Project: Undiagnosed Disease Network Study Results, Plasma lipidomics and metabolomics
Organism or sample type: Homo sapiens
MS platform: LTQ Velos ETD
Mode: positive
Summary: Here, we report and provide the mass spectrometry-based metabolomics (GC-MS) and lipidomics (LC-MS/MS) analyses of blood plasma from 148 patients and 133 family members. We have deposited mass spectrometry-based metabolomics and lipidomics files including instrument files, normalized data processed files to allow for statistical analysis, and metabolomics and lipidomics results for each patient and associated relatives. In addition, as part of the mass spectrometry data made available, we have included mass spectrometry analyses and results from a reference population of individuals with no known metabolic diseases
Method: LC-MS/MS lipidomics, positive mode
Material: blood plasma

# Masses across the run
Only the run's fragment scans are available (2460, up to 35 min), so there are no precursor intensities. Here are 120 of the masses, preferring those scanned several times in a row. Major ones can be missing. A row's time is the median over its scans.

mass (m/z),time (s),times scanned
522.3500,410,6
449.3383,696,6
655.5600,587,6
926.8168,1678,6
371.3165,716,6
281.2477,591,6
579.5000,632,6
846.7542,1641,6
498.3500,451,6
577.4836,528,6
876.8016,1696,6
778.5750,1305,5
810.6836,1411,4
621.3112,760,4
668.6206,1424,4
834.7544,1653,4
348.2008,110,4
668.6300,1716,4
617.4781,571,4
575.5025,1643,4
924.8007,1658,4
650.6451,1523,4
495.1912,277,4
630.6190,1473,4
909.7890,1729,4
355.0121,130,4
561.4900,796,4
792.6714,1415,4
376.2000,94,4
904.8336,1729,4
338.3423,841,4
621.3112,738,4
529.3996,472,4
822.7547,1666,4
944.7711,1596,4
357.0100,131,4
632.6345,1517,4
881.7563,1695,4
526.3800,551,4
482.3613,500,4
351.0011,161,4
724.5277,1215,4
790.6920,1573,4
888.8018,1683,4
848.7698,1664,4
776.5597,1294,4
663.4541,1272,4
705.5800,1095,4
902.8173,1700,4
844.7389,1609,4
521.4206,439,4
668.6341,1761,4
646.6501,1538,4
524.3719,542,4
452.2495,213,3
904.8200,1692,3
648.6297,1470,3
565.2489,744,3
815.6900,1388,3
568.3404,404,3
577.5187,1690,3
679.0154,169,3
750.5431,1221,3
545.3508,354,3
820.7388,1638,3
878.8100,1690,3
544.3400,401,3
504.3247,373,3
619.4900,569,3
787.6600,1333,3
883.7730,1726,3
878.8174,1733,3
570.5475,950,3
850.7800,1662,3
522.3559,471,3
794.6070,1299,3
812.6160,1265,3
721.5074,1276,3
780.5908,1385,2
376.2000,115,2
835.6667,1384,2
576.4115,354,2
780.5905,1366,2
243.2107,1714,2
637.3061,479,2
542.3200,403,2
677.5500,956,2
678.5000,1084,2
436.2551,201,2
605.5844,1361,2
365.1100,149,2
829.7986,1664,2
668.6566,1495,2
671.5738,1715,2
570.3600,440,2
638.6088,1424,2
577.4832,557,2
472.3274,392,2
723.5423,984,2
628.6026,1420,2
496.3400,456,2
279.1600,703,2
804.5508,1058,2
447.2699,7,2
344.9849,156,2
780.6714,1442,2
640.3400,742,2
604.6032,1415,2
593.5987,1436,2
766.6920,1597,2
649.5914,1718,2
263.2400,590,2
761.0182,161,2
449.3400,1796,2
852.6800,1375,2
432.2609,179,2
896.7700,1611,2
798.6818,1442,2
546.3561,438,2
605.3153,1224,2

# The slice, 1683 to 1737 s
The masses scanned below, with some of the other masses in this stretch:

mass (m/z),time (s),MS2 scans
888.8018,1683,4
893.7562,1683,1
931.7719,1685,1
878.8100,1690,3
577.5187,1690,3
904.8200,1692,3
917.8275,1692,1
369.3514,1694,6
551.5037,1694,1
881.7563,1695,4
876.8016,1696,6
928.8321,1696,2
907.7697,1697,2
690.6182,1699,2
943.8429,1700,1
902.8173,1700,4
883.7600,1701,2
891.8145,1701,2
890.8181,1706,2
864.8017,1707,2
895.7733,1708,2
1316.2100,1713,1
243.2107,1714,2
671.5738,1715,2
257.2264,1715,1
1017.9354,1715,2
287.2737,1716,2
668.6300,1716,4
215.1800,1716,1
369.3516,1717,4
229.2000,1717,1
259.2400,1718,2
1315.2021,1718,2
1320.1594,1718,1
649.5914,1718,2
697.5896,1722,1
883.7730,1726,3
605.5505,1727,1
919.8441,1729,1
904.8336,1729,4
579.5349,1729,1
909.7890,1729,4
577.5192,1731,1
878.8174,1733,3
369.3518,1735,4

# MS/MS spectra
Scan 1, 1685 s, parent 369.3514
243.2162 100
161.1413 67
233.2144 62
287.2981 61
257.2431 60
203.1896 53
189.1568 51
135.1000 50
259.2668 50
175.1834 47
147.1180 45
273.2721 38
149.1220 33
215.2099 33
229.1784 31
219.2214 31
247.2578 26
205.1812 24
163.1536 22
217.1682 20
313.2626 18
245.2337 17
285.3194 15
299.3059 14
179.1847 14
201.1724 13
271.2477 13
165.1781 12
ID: Best ion formula, uncertain: C27H45+. This scan alone may not settle the call. Some main peaks are unassigned, so the spectrum may be mixed.

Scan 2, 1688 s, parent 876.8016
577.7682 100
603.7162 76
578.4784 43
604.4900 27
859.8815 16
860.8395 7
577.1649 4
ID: Composition C55H106NO6+; not identified further. This scan alone may not settle the call.

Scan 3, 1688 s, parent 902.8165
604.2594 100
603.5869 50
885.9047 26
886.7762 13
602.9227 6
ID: Composition C57H108NO6+; not identified further. Some main peaks are unassigned, so the spectrum may be mixed.

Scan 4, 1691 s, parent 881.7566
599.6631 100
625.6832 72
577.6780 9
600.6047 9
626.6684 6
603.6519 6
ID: Best ion formula, uncertain: C55H102NaO6+. Another ion of the same compound would help confirm this.

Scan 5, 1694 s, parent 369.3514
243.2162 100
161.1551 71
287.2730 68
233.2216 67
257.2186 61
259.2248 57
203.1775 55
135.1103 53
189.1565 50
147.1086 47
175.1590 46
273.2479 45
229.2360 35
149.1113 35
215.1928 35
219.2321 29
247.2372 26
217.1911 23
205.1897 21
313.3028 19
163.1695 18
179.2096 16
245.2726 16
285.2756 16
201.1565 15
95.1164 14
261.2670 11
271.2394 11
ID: Best ion formula, uncertain: C27H45+. Some main peaks are unassigned, so the spectrum may be mixed.

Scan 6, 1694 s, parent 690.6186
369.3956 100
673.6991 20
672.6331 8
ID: Best ion formula, uncertain: C47H80NO2+.

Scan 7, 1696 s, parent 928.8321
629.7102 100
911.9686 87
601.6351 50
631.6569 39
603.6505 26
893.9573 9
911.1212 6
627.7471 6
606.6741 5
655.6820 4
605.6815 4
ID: Best ion formula, uncertain: C59H110NO6+.

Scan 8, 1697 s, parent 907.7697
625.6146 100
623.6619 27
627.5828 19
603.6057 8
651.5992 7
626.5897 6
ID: C57H104NaO6+; most likely C57H104O6 as [M+Na]+. No structure assigned. Likely class: Glycerolipids. This scan alone may not settle the call.

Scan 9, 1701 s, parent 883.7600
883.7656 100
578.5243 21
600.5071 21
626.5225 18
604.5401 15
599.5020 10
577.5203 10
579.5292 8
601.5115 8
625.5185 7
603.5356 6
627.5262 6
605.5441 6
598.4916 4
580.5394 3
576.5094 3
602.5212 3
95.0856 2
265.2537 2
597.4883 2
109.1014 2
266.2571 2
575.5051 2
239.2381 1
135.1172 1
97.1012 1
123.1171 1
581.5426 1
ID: Best ion formula, uncertain: C55H102NaO6+.

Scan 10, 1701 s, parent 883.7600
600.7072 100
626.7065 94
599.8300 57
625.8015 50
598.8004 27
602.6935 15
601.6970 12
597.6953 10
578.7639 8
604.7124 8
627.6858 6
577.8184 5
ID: Best ion formula, uncertain: C55H102NaO6+. The selected precursor is its M+2 isotope peak.

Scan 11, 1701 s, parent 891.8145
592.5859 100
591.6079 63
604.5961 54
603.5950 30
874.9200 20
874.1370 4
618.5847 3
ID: Best ion formula, uncertain: C56H108NO6+. The selected precursor is its M+1 isotope peak.

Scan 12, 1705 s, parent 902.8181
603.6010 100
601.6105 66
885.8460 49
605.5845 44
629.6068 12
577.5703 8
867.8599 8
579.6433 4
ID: Comes out with scan 8, and together they fit one molecule, C57H104O6, as [M+Na]+ there and [M+NH4]+ here. That would make the ion C57H108NO6+.

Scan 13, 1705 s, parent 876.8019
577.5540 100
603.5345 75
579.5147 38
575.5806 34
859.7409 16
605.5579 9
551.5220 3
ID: Fragments: 603.5345 C39H71O4+, 577.5540 C38H73O3+. C55H106NO6+; most likely C55H102O6 as [M+NH4]+. No structure assigned.

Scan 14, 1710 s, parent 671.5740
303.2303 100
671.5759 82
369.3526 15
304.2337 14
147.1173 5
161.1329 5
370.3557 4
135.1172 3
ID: Tentatively the lipid CE 18:2 (C45H76O2, [M+Na]+).

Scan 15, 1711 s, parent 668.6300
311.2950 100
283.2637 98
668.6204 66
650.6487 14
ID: Tentative formulas, best first: C40H82N3O4+, score 0.10.

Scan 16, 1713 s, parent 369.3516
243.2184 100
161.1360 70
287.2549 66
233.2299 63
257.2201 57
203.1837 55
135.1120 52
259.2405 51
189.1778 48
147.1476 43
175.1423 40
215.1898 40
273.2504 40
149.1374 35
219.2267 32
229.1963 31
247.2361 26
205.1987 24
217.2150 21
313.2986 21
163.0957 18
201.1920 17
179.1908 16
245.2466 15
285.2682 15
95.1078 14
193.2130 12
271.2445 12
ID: Best ion formula, uncertain: C27H45+. This scan alone may not settle the call. Some main peaks are unassigned, so the spectrum may be mixed.

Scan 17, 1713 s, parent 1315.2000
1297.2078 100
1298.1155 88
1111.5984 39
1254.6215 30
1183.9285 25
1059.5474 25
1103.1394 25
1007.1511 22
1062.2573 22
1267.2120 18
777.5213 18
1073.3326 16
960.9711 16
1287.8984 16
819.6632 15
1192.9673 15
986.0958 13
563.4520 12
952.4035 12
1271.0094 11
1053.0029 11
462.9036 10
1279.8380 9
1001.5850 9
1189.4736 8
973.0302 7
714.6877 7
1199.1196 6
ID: Composition C90H156NO4+; not identified further. Another ion of the same compound would help confirm this.

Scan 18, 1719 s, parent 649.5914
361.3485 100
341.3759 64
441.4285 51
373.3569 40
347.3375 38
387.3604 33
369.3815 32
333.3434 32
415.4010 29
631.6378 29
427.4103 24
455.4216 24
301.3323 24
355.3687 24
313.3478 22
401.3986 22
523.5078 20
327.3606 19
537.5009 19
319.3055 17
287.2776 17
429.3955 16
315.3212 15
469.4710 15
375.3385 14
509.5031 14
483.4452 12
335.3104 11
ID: Appears at about the same time as scan 14, and together they fit one molecule, C45H76O2, as [M+Na]+ there and [M+H]+ here. That would make the ion C45H77O2+.

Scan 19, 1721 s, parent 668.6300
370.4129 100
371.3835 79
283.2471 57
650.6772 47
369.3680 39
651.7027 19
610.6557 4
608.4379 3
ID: Best ion formula, uncertain: C45H82NO2+. This scan alone may not settle the call. Some main peaks are unassigned, so the spectrum may be mixed.

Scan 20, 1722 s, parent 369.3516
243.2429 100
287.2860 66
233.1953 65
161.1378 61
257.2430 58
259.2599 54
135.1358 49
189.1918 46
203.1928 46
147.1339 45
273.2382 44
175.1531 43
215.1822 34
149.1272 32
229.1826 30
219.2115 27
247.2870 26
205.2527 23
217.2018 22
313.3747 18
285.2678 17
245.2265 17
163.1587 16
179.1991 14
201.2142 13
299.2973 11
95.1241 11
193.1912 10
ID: Composition C27H45+; not identified further. This scan alone may not settle the call. Some main peaks are unassigned, so the spectrum may be mixed.

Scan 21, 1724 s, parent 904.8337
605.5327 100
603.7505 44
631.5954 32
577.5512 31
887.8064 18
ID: Mass differences fit NH3 to 887.8064. Best ion formula, uncertain: C57H110NO6+.

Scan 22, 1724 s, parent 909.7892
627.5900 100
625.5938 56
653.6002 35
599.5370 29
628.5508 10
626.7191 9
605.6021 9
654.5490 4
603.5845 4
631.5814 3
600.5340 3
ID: C57H106NaO6+; most likely C57H106O6 as [M+Na]+. No structure assigned. Likely class: Glycerolipids. This scan alone may not settle the call.

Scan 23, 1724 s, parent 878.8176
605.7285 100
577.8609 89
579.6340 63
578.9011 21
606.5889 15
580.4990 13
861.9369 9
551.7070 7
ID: Best ion formula, uncertain: C55H108NO6+.

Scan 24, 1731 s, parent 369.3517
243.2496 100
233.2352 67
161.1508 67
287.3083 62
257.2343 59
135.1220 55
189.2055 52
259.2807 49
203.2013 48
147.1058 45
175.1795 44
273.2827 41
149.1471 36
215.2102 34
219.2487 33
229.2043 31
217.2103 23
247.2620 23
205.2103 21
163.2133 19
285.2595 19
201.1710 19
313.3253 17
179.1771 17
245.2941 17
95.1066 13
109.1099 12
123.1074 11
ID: Best ion formula, uncertain: C27H45+. This scan alone may not settle the call. Some main peaks are unassigned, so the spectrum may be mixed.

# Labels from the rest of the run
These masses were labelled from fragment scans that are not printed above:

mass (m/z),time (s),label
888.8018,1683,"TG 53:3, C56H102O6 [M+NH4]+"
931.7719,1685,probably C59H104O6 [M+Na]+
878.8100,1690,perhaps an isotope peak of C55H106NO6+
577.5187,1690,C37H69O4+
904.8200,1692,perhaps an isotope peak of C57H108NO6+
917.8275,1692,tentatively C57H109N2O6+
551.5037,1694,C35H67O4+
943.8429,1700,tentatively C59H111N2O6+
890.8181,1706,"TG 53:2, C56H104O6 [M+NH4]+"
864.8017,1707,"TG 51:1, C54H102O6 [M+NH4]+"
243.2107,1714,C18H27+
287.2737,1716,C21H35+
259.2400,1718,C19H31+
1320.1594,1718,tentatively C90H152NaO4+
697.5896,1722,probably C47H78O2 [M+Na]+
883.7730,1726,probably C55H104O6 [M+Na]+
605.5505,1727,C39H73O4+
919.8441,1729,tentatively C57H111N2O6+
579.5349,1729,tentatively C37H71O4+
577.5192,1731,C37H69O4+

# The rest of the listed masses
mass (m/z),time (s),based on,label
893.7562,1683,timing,probably [M+Na]+ of the molecule that gives 888.8018 (TG 53:3)
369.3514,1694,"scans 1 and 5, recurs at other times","tentatively C27H45+ (the spectrum may be mixed) (perhaps background, or a peak's tail)"
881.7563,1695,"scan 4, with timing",probably [M+Na]+ of the molecule that gives 876.8016 (C55H102O6)
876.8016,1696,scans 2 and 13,probably C55H102O6 [M+NH4]+
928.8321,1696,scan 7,tentatively C59H110NO6+
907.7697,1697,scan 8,probably C57H104O6 [M+Na]+
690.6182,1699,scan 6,tentatively C47H80NO2+
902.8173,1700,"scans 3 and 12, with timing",probably [M+NH4]+ of the molecule that gives 907.7697 (C57H104O6)
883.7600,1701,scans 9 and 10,perhaps an isotope peak of C55H102NaO6+
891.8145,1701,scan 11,perhaps an isotope peak of C56H108NO6+
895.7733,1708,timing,probably [M+Na]+ of the molecule that gives 890.8181 (TG 53:2)
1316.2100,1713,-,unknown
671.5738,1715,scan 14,"tentatively CE 18:2, C45H76O2 [M+Na]+"
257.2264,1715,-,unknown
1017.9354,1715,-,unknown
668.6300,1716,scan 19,tentatively C45H82NO2+ (the spectrum may be mixed)
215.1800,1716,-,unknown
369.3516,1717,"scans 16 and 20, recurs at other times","tentatively C27H45+ (the spectrum may be mixed) (perhaps background, or a peak's tail)"
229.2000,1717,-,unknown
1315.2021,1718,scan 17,probably C90H156NO4+
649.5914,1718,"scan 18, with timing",probably [M+H]+ of the molecule that gives 671.5738 (tentatively CE 18:2)
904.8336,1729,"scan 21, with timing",probably [M+NH4]+ of the molecule that gives 909.7890 (C57H106O6)
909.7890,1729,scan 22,probably C57H106O6 [M+Na]+
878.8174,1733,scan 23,tentatively C55H108NO6+
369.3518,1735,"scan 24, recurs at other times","tentatively C27H45+ (the spectrum may be mixed) (perhaps background, or a peak's tail)"

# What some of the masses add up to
- At 1683 s, 2 masses probably come from one molecule, TG 53:3 (C56H102O6): 888.8018 [M+NH4]+ and 893.7562 [M+Na]+.
- At 1696 s, 2 masses probably come from one molecule, C55H102O6: 876.8016 [M+NH4]+ and 881.7563 [M+Na]+.
- At 1697 s, 2 masses probably come from one molecule, C57H104O6: 907.7697 [M+Na]+ and 902.8173 [M+NH4]+.
- At 1706 s, 2 masses probably come from one molecule, TG 53:2 (C56H104O6): 890.8181 [M+NH4]+ and 895.7733 [M+Na]+.
- At 1715 s, 2 masses probably come from one molecule, tentatively CE 18:2 (C45H76O2): 671.5738 [M+Na]+ and 649.5914 [M+H]+.
- At 1729 s, 2 masses probably come from one molecule, C57H106O6: 909.7890 [M+Na]+ and 904.8336 [M+NH4]+.